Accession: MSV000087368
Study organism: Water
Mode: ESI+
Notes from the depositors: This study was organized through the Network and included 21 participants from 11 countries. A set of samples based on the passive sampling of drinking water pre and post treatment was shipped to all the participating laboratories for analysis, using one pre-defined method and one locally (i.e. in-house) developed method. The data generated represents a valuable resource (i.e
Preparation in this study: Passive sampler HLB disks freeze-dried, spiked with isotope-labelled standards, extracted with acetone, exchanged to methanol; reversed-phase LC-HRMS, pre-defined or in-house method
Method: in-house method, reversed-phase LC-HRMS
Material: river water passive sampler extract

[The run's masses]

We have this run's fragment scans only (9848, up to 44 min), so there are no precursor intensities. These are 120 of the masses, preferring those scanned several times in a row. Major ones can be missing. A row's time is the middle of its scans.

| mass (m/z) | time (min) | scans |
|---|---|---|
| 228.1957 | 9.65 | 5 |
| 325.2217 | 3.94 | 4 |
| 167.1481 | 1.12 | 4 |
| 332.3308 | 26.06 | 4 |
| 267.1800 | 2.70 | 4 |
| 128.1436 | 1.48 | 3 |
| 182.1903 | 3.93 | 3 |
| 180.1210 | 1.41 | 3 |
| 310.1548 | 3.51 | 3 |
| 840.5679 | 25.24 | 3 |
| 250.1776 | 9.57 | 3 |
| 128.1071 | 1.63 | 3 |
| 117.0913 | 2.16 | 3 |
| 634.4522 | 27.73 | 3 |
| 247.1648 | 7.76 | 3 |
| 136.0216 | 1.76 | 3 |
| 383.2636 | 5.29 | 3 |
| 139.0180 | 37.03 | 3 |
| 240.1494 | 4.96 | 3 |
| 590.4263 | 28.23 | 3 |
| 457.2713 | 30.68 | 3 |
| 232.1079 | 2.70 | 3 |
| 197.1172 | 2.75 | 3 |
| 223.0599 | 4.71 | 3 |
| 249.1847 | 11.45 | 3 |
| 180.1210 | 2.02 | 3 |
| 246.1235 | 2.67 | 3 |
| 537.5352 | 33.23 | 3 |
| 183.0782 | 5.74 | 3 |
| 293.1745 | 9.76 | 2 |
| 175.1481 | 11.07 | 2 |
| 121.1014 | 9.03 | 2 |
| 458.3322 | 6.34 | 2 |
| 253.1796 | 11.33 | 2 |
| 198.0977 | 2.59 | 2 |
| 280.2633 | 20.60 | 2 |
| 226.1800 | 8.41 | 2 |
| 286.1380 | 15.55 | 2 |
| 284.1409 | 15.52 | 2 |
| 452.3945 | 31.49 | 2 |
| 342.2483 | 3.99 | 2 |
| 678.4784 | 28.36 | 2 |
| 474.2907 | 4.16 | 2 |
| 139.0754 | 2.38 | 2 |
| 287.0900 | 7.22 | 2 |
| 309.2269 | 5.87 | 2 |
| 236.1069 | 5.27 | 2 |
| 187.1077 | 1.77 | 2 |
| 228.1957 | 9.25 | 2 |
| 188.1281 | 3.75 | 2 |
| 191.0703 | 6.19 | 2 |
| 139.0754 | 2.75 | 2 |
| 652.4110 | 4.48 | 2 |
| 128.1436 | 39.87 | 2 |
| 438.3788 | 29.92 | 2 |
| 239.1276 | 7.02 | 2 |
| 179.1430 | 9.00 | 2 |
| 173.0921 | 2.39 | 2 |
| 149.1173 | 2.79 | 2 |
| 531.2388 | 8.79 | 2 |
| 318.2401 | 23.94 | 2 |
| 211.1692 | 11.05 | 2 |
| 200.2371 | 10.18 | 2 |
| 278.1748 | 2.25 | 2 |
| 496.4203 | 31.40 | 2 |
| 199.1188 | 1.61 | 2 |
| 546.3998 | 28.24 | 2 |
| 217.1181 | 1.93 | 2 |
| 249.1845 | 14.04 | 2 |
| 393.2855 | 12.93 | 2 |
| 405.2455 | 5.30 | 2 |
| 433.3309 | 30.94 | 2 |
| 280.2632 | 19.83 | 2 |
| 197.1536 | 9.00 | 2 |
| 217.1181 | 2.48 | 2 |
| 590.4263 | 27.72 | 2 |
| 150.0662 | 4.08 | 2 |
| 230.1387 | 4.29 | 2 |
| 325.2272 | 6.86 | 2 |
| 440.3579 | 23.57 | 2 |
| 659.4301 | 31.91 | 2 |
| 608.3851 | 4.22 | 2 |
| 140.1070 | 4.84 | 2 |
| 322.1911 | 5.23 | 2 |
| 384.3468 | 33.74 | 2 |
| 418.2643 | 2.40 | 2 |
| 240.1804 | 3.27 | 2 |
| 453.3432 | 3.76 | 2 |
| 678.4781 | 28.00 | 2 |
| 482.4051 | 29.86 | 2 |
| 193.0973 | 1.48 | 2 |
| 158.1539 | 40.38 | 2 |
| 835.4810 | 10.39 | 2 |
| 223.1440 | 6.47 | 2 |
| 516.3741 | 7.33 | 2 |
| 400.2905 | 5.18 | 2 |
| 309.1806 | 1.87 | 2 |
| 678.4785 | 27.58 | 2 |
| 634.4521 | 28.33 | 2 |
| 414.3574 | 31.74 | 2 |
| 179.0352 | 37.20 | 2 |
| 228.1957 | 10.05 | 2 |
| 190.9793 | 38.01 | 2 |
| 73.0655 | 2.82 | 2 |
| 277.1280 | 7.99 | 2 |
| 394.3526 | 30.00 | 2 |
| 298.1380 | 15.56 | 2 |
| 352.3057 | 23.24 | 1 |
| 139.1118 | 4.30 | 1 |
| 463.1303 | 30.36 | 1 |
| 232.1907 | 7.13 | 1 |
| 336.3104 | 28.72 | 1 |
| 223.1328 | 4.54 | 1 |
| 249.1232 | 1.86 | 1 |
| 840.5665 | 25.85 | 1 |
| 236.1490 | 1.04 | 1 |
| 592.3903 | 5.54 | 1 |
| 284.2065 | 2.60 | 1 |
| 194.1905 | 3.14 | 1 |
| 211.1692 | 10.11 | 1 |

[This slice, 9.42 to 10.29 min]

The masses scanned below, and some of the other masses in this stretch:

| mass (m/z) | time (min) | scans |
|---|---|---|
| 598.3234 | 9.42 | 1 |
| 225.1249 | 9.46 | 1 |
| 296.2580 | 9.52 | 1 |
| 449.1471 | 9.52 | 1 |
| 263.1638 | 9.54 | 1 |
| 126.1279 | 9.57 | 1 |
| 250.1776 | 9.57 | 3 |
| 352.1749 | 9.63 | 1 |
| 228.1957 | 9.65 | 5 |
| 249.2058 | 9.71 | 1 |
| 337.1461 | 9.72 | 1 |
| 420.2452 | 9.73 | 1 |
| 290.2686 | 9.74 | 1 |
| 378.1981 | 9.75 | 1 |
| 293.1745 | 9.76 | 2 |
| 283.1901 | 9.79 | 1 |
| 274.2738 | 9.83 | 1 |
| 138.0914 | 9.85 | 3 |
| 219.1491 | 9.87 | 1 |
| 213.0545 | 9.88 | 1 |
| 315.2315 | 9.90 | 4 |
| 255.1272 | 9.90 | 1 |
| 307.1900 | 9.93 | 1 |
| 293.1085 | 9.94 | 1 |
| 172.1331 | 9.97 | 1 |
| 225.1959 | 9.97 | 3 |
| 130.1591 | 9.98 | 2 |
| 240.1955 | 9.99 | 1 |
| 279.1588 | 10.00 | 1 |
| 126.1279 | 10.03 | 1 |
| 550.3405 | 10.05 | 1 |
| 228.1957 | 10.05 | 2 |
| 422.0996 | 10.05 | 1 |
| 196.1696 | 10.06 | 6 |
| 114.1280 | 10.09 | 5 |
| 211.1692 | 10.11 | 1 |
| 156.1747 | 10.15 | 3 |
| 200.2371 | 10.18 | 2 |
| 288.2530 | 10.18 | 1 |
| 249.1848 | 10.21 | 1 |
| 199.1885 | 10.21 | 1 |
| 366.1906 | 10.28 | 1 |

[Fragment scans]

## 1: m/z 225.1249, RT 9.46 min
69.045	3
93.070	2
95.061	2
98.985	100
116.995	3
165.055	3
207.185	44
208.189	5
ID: C9H22O4P+; most likely C9H21O4P as [M+H]+. No structure assigned.
Annotated peaks:
- m/z 98.985 H4O4P+

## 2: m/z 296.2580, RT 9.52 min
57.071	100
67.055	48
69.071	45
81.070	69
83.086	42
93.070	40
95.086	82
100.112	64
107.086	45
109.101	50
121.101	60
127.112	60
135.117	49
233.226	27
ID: Ion formula C18H34NO2+; adduct and structure open.
Annotated peaks:
- m/z 57.071 C4H9+
- m/z 67.055 C5H7+
- m/z 69.071 C5H9+
- m/z 81.070 C6H9+
- m/z 83.086 C6H11+
- m/z 93.070 C7H9+
- m/z 95.086 C7H11+
- m/z 100.112 C6H14N+
- m/z 107.086 C8H11+
- m/z 109.101 C8H13+
- m/z 121.101 C9H13+
- m/z 127.112 C8H15O+
- m/z 135.117 C10H15+
- m/z 233.226 C17H29+ (loss of CH5NO2)

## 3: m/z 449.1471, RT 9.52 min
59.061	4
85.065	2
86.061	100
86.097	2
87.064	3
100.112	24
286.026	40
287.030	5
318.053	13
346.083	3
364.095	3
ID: C22H26ClN2O6+; most likely C22H25ClN2O6 as [M+H]+. No structure assigned.
Annotated peaks:
- m/z 59.061 C2H7N2+
- m/z 86.061 C4H8NO+
- m/z 100.112 C6H14N+
- m/z 286.026 C15H9ClNO3+
- m/z 318.053 C16H13ClNO4+
Structure candidates for C22H25ClN2O6 [M+H]+, most likely first:
- CCOC(=O)c1c(COCCNC(C)=O)nc(C)c(C(=O)OC)c1-c1ccccc1Cl (in silico): 20%
- none of these: 80%

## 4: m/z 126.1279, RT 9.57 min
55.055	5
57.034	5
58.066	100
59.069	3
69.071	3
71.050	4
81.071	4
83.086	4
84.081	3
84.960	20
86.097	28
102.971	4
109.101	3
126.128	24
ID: Ion formula C8H16N+; adduct and structure open. May be an in-source fragment.
Annotated peaks:
- m/z 55.055 C4H7+ (loss of C4H9N)
- m/z 58.066 C3H8N+ (loss of C5H8)
- m/z 86.097 C5H12N+ (loss of C3H4)
- m/z 126.128 C8H16N+ precursor

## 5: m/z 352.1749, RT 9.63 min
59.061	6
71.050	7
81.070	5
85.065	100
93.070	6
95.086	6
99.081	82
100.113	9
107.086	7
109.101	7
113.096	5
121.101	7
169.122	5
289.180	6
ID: Best ion formula, uncertain: C18H26NO6+.
Annotated peaks:
- m/z 71.050 C4H7O+
- m/z 81.070 C6H9+
- m/z 85.065 C5H9O+
- m/z 93.070 C7H9+
- m/z 95.086 C7H11+
- m/z 99.081 C6H11O+
- m/z 100.113 C6H14N+
- m/z 107.086 C8H11+
- m/z 109.101 C8H13+
- m/z 113.096 C7H13O+
- m/z 121.101 C9H13+
- m/z 169.122 C10H17O2+

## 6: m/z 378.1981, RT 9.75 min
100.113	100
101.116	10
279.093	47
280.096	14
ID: Low-mass fragments fit 100.113 C6H14N+. Candidate ion formulas, none certain: C25H29ClN+ 0.28.

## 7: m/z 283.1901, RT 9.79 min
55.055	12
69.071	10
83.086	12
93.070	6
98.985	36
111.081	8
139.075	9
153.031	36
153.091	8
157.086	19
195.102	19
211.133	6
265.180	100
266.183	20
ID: C16H27O4+; most likely C16H26O4 as [M+H]+. No structure assigned.
Annotated peaks:
- m/z 55.055 C4H7+
- m/z 69.071 C5H9+
- m/z 83.086 C6H11+
- m/z 93.070 C7H9+
- m/z 111.081 C7H11O+
- m/z 139.075 C8H11O2+
- m/z 153.091 C9H13O2+
- m/z 157.086 C8H13O3+
- m/z 195.102 C11H15O3+ (loss of C5H12O)
- m/z 211.133 C12H19O3+ (loss of C4H8O)
- m/z 265.180 C16H25O3+ (loss of H2O)

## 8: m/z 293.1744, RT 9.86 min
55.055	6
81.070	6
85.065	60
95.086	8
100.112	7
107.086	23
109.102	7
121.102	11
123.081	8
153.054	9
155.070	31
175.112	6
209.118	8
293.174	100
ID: Ion formula C17H25O4+; adduct and structure open.
Annotated peaks:
- m/z 55.055 C4H7+
- m/z 81.070 C6H9+
- m/z 85.065 C5H9O+
- m/z 95.086 C7H11+
- m/z 107.086 C8H11+
- m/z 109.102 C8H13+
- m/z 121.102 C9H13+
- m/z 123.081 C8H11O+
- m/z 153.054 C8H9O3+
- m/z 155.070 C8H11O3+
- m/z 175.112 C12H15O+
- m/z 209.118 C12H17O3+ (loss of C5H8O)
- m/z 293.174 C17H25O4+ precursor

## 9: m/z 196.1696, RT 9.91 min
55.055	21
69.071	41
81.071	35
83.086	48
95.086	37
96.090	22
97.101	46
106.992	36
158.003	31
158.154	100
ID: Ion formula C12H22NO+; adduct and structure open.
Annotated peaks:
- m/z 55.055 C4H7+
- m/z 69.071 C5H9+
- m/z 81.071 C6H9+
- m/z 83.086 C6H11+
- m/z 95.086 C7H11+
- m/z 97.101 C7H13+ (loss of C5H9NO)
- m/z 158.154 C9H20NO+ (loss of C3H2)

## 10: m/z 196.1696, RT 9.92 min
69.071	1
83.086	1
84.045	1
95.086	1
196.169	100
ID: C12H22NO+; most likely C12H21NO as [M+H]+. No structure assigned.
Annotated peaks:
- m/z 69.071 C5H9+
- m/z 83.086 C6H11+
- m/z 84.045 C4H6NO+
- m/z 95.086 C7H11+
- m/z 196.169 C12H22NO+ precursor

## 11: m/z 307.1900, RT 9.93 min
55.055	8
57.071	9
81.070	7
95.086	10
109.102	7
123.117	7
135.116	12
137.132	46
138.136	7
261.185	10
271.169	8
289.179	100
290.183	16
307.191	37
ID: C18H27O4+; most likely C18H26O4 as [M+H]+. No structure assigned.
Annotated peaks:
- m/z 55.055 C4H7+
- m/z 57.071 C4H9+
- m/z 81.070 C6H9+
- m/z 95.086 C7H11+
- m/z 109.102 C8H13+
- m/z 123.117 C9H15+
- m/z 135.116 C10H15+
- m/z 137.132 C10H17+
- m/z 261.185 C17H25O2+ (loss of CH2O2)
- m/z 271.169 C18H23O2+ (loss of 2 H2O)
- m/z 289.179 C18H25O3+ (loss of H2O)
- m/z 307.191 C18H27O4+ precursor

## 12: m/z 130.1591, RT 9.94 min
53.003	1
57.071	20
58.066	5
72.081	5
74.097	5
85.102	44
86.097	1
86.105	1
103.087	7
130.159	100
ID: Ion formula C8H20N+; adduct and structure open. Class: Organonitrogen compounds.
Annotated peaks:
- m/z 57.071 C4H9+ (loss of C4H11N)
- m/z 58.066 C3H8N+ (loss of C5H12)
- m/z 72.081 C4H10N+ (loss of C4H10)
- m/z 74.097 C4H12N+ (loss of C4H8)
- m/z 85.102 C6H13+ (loss of C2H7N)
- m/z 130.159 C8H20N+ precursor

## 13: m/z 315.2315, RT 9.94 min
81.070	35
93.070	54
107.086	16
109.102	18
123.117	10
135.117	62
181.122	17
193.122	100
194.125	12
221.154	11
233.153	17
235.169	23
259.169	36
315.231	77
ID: C21H31O2+; most likely C21H30O2 as [M+H]+. No structure assigned.
Annotated peaks:
- m/z 81.070 C6H9+
- m/z 93.070 C7H9+
- m/z 107.086 C8H11+
- m/z 109.102 C8H13+
- m/z 123.117 C9H15+
- m/z 135.117 C10H15+
- m/z 181.122 C11H17O2+
- m/z 193.122 C12H17O2+
- m/z 221.154 C14H21O2+ (loss of C7H10)
- m/z 233.153 C15H21O2+ (loss of C6H10)
- m/z 235.169 C15H23O2+ (loss of C6H8)
- m/z 259.169 C17H23O2+ (loss of C4H8)
- m/z 315.231 C21H31O2+ precursor
Structure candidates for C21H30O2 [M+H]+, most likely first:
- delta9-Tetrahydrocannabinol, CCCCCc1cc(O)c2c(c1)OC(C)(C)C1CCC(C)=CC21: 21%
- Cannabidiol, C=C(C)C1CCC(C)=CC1c1c(O)cc(CCCCC)cc1O: 19%
- Isotetrahydrocannabinol, C=C(C)C1CCC2(C)CC1c1c(O)cc(CCCCC)cc1O2: 4%
- C=C(C)C1CCC=C(C)C1c1c(O)cc(CCCCC)cc1O: 4%
- CC=CC1CCC(C)=CC1c1c(O)cc(CCCCC)cc1O: 4%
- none of these: 48%

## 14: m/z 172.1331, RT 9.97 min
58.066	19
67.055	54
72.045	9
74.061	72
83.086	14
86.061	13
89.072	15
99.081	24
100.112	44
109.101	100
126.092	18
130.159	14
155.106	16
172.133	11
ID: Ion formula C9H18NO2+; adduct and structure open.
Annotated peaks:
- m/z 67.055 C5H7+
- m/z 83.086 C6H11+ (loss of C3H7NO2)
- m/z 99.081 C6H11O+ (loss of C3H7NO)
- m/z 109.101 C8H13+ (loss of CH5NO2)
- m/z 155.106 C9H15O2+ (loss of NH3)
- m/z 172.133 C9H18NO2+ precursor

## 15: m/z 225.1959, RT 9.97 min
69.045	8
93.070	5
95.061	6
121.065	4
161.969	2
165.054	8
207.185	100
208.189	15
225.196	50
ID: C13H25N2O+; most likely C13H24N2O as [M+H]+. No structure assigned.
Annotated peaks:
- m/z 69.045 C3H5N2+
- m/z 93.070 C7H9+
- m/z 95.061 C5H7N2+
- m/z 207.185 C13H23N2+ (loss of H2O)
- m/z 225.196 C13H25N2O+ precursor
Structure candidates for C13H24N2O [M+H]+, most likely first:
- 1-(1H-imidazol-2-yl)decan-1-ol, CCCCCCCCCC(O)c1ncc[nH]1: 36%
- 1-(1H-imidazol-2-yl)decan-2-ol, CCCCCCCCC(O)Cc1ncc[nH]1: 12%
- CCCCCCCCCC(O)c1cnc[nH]1 (in silico): 4%
- none of these: 48%

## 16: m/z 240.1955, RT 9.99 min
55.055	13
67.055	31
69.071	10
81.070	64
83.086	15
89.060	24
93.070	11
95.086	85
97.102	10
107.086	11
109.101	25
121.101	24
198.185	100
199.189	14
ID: Ion formula C14H26NO2+; adduct and structure open.
Annotated peaks:
- m/z 55.055 C4H7+
- m/z 67.055 C5H7+
- m/z 69.071 C5H9+
- m/z 81.070 C6H9+
- m/z 83.086 C6H11+
- m/z 93.070 C7H9+
- m/z 95.086 C7H11+
- m/z 97.102 C7H13+
- m/z 107.086 C8H11+
- m/z 109.101 C8H13+
- m/z 121.101 C9H13+
- m/z 198.185 C12H24NO+ (loss of C2H2O)

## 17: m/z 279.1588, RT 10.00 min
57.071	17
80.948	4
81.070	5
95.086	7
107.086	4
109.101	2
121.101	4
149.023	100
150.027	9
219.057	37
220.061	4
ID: C16H23O4+; most likely C16H22O4 as [M+H]+. No structure assigned.
Annotated peaks:
- m/z 57.071 C4H9+
- m/z 81.070 C6H9+
- m/z 95.086 C7H11+
- m/z 121.101 C9H13+
- m/z 149.023 C8H5O3+

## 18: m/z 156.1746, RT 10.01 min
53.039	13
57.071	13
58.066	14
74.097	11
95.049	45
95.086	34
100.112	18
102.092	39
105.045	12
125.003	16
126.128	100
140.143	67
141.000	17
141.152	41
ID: Ion formula C10H22N+; adduct and structure open.
Annotated peaks:
- m/z 53.039 C4H5+
- m/z 57.071 C4H9+ (loss of C6H13N)
- m/z 58.066 C3H8N+ (loss of C7H14)
- m/z 74.097 C4H12N+ (loss of C6H10)
- m/z 100.112 C6H14N+ (loss of C4H8)
- m/z 126.128 C8H16N+ (loss of C2H6)
- m/z 140.143 C9H18N+ (loss of CH4)

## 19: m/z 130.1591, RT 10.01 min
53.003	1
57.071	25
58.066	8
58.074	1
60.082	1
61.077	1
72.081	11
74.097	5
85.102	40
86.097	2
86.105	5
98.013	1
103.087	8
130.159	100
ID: Ion formula C8H20N+; adduct and structure open.
Annotated peaks:
- m/z 57.071 C4H9+ (loss of C4H11N)
- m/z 58.066 C3H8N+ (loss of C5H12)
- m/z 72.081 C4H10N+ (loss of C4H10)
- m/z 74.097 C4H12N+ (loss of C4H8)
- m/z 85.102 C6H13+ (loss of C2H7N)
- m/z 86.097 C5H12N+ (loss of C3H8)
- m/z 130.159 C8H20N+ precursor

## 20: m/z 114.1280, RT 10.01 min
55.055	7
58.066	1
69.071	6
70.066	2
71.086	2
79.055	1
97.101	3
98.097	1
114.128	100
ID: C7H16N+; most likely C7H15N as [M+H]+. No structure assigned.
Annotated peaks:
- m/z 55.055 C4H7+ (loss of C3H9N)
- m/z 58.066 C3H8N+ (loss of C4H8)
- m/z 69.071 C5H9+ (loss of C2H7N)
- m/z 70.066 C4H8N+ (loss of C3H8)
- m/z 71.086 C5H11+ (loss of C2H5N)
- m/z 97.101 C7H13+ (loss of NH3)
- m/z 98.097 C6H12N+ (loss of CH4)
- m/z 114.128 C7H16N+ precursor
Structure candidates for C7H15N [M+H]+, most likely first:
- Azocane, C1CCCNCCC1: 10%
- 2,6-Dimethylpiperidine, CC1CCCC(C)N1: 4%
- hept-6-en-1-amine, C=CCCCCCN: 3%
- N-ethenyl-3-methylbutan-1-amine, C=CNCCC(C)C: 3%
- none of these: 80%

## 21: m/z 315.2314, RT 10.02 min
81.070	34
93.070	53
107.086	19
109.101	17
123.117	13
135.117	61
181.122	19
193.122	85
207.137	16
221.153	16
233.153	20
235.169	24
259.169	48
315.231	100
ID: C21H31O2+; most likely C21H30O2 as [M+H]+. No structure assigned.
Annotated peaks:
- m/z 81.070 C6H9+
- m/z 93.070 C7H9+
- m/z 107.086 C8H11+
- m/z 109.101 C8H13+
- m/z 123.117 C9H15+
- m/z 135.117 C10H15+
- m/z 181.122 C11H17O2+
- m/z 193.122 C12H17O2+
- m/z 207.137 C13H19O2+
- m/z 221.153 C14H21O2+ (loss of C7H10)
- m/z 233.153 C15H21O2+ (loss of C6H10)
- m/z 235.169 C15H23O2+ (loss of C6H8)
- m/z 259.169 C17H23O2+ (loss of C4H8)
- m/z 315.231 C21H31O2+ precursor
Structure candidates for C21H30O2 [M+H]+, most likely first:
- delta9-Tetrahydrocannabinol, CCCCCc1cc(O)c2c(c1)OC(C)(C)C1CCC(C)=CC21: 21%
- Cannabidiol, C=C(C)C1CCC(C)=CC1c1c(O)cc(CCCCC)cc1O: 19%
- Isotetrahydrocannabinol, C=C(C)C1CCC2(C)CC1c1c(O)cc(CCCCC)cc1O2: 4%
- C=C(C)C1CCC=C(C)C1c1c(O)cc(CCCCC)cc1O: 4%
- CC=CC1CCC(C)=CC1c1c(O)cc(CCCCC)cc1O: 4%
- none of these: 48%

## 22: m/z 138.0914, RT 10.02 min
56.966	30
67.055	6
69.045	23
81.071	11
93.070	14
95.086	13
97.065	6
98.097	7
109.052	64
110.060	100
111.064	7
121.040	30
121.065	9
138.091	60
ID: C8H12NO+; most likely C8H11NO as [M+H]+. No structure assigned.
Annotated peaks:
- m/z 67.055 C5H7+ (loss of C3H5NO)
- m/z 81.071 C6H9+ (loss of C2H3NO)
- m/z 93.070 C7H9+ (loss of CH3NO)
- m/z 95.086 C7H11+ (loss of HNCO)
- m/z 97.065 C6H9O+ (loss of C2H3N)
- m/z 109.052 C6H7NO+•
- m/z 110.060 C6H8NO+ (loss of C2H4)
- m/z 121.065 C8H9O+ (loss of NH3)
- m/z 138.091 C8H12NO+ precursor
Structure candidates for C8H11NO [M+H]+, most likely first:
- 4-(ethylamino)phenol, CCNc1ccc(O)cc1: 15%
- none of these: 85%

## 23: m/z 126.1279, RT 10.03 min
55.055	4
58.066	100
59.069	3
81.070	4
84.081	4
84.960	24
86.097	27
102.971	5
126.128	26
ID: Ion formula C8H16N+; adduct and structure open. May be an in-source fragment.
Annotated peaks:
- m/z 58.066 C3H8N+ (loss of C5H8)
- m/z 86.097 C5H12N+ (loss of C3H4)
- m/z 126.128 C8H16N+ precursor

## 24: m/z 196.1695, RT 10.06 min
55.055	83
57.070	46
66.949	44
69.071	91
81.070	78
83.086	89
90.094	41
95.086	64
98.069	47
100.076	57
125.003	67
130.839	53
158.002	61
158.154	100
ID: Ion formula C12H22NO+; adduct and structure open.
Annotated peaks:
- m/z 55.055 C4H7+
- m/z 57.070 C4H9+
- m/z 69.071 C5H9+
- m/z 81.070 C6H9+
- m/z 83.086 C6H11+
- m/z 95.086 C7H11+
- m/z 100.076 C5H10NO+ (loss of C7H12)
- m/z 158.154 C9H20NO+ (loss of C3H2)

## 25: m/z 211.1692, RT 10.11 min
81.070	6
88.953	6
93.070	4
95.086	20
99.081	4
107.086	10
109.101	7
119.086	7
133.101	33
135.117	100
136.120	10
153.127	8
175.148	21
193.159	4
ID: C13H23O2+; most likely C13H22O2 as [M+H]+. No structure assigned.
Annotated peaks:
- m/z 81.070 C6H9+
- m/z 93.070 C7H9+
- m/z 95.086 C7H11+
- m/z 107.086 C8H11+
- m/z 109.101 C8H13+
- m/z 133.101 C10H13+
- m/z 135.117 C10H15+ (loss of C3H8O2)
- m/z 153.127 C10H17O+ (loss of C3H6O)
- m/z 175.148 C13H19+ (loss of 2 H2O)

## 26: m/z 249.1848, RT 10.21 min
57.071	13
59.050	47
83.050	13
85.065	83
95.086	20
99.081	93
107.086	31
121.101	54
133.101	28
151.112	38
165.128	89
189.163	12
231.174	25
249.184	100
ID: Ion formula C16H25O2+; adduct and structure open.
Annotated peaks:
- m/z 57.071 C4H9+
- m/z 59.050 C3H7O+
- m/z 83.050 C5H7O+
- m/z 85.065 C5H9O+
- m/z 95.086 C7H11+
- m/z 99.081 C6H11O+
- m/z 107.086 C8H11+
- m/z 121.101 C9H13+
- m/z 133.101 C10H13+
- m/z 151.112 C10H15O+ (loss of C6H10O)
- m/z 165.128 C11H17O+ (loss of C5H8O)
- m/z 189.163 C14H21+ (loss of C2H4O2)
- m/z 231.174 C16H23O+ (loss of H2O)
- m/z 249.184 C16H25O2+ precursor

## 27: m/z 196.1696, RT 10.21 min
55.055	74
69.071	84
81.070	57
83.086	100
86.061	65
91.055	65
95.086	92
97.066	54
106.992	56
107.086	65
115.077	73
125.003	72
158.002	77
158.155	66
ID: Best ion formula, uncertain: C12H22NO+.
Annotated peaks:
- m/z 55.055 C4H7+
- m/z 69.071 C5H9+
- m/z 81.070 C6H9+
- m/z 83.086 C6H11+
- m/z 86.061 C4H8NO+
- m/z 91.055 C7H7+
- m/z 95.086 C7H11+
- m/z 97.066 C6H9O+ (loss of C6H13N)
- m/z 107.086 C8H11+ (loss of C4H11NO)
- m/z 158.155 C9H20NO+ (loss of C3H2)

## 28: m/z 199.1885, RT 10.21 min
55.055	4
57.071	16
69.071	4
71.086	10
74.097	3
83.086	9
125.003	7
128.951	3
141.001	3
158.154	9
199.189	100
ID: Ion formula C12H24NO+; adduct and structure open. What was isolated is the M+1 isotope of that ion.

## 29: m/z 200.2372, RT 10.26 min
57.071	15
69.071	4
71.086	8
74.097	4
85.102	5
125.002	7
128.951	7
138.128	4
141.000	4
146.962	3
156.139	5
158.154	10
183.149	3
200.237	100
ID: Ion formula C13H30N+; adduct and structure open.

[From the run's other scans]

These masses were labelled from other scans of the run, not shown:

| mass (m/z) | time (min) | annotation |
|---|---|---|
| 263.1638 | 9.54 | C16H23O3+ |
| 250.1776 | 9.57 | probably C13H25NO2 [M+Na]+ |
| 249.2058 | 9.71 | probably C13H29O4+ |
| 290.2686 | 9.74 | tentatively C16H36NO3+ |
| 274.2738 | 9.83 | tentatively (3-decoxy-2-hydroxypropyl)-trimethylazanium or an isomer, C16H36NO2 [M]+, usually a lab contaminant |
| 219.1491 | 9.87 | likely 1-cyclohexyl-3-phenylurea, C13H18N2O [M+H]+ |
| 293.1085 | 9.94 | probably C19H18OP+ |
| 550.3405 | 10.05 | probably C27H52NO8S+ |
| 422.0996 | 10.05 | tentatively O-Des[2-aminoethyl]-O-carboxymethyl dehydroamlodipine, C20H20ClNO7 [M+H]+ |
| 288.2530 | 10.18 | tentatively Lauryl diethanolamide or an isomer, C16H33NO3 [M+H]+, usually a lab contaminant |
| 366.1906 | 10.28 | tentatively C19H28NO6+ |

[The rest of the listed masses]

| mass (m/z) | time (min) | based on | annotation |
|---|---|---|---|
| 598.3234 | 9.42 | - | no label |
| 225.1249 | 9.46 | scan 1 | probably C9H21O4P [M+H]+ |
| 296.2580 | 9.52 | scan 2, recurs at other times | C18H34NO2+ (perhaps background, or a peak's tail) |
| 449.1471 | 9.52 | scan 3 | probably C22H25ClN2O6 [M+H]+ |
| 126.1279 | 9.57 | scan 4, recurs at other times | probably C8H16N+ (perhaps background, or a peak's tail) |
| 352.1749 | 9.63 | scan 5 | tentatively C18H26NO6+ |
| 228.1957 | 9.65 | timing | probably [M+H]+ of the molecule that gives 250.1776 (C13H25NO2) |
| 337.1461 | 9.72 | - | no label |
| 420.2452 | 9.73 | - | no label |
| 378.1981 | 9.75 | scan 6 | no label |
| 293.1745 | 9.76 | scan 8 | C17H25O4+ |
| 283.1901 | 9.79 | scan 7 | probably C16H26O4 [M+H]+ |
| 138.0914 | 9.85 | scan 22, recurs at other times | probably C8H11NO [M+H]+ (perhaps background, or a peak's tail) |
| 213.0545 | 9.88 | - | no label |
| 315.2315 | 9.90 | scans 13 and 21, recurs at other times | probably C21H30O2 [M+H]+ (perhaps background, or a peak's tail) |
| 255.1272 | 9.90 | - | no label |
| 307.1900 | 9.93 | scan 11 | probably C18H26O4 [M+H]+ |
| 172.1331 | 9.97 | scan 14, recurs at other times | C9H18NO2+ (perhaps background, or a peak's tail) |
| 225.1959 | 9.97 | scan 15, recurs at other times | probably C13H24N2O [M+H]+ (perhaps background, or a peak's tail) |
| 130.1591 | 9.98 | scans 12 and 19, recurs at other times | C8H20N+ (perhaps background, or a peak's tail) |
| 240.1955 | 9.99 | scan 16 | C14H26NO2+ |
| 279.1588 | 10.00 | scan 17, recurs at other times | probably C16H22O4 [M+H]+ (perhaps background, or a peak's tail) |
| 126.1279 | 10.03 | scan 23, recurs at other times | probably C8H16N+ (perhaps background, or a peak's tail) |
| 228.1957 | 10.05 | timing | probably [M+NH4]+ of the molecule that gives 211.1692 (C13H22O2) |
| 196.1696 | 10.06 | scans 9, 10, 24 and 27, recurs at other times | probably C12H21NO [M+H]+ (perhaps background, or a peak's tail) |
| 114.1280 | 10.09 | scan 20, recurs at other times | probably C7H15N [M+H]+ (perhaps background, or a peak's tail) |
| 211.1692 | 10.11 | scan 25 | probably C13H22O2 [M+H]+ |
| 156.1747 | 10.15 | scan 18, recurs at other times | C10H22N+ (perhaps background, or a peak's tail) |
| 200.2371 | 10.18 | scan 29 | probably C13H30N+ |
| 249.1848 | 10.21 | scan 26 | C16H25O2+ |
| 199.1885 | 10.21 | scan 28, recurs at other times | perhaps an isotope peak of C12H24NO+ (perhaps background, or a peak's tail) |

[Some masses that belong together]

- At 9.57 min, 2 masses probably come from one molecule, C13H25NO2: 250.1776 [M+Na]+ and 228.1957 [M+H]+.
- At 10.11 min, 2 masses probably come from one molecule, C13H22O2: 211.1692 [M+H]+ and 228.1957 [M+NH4]+.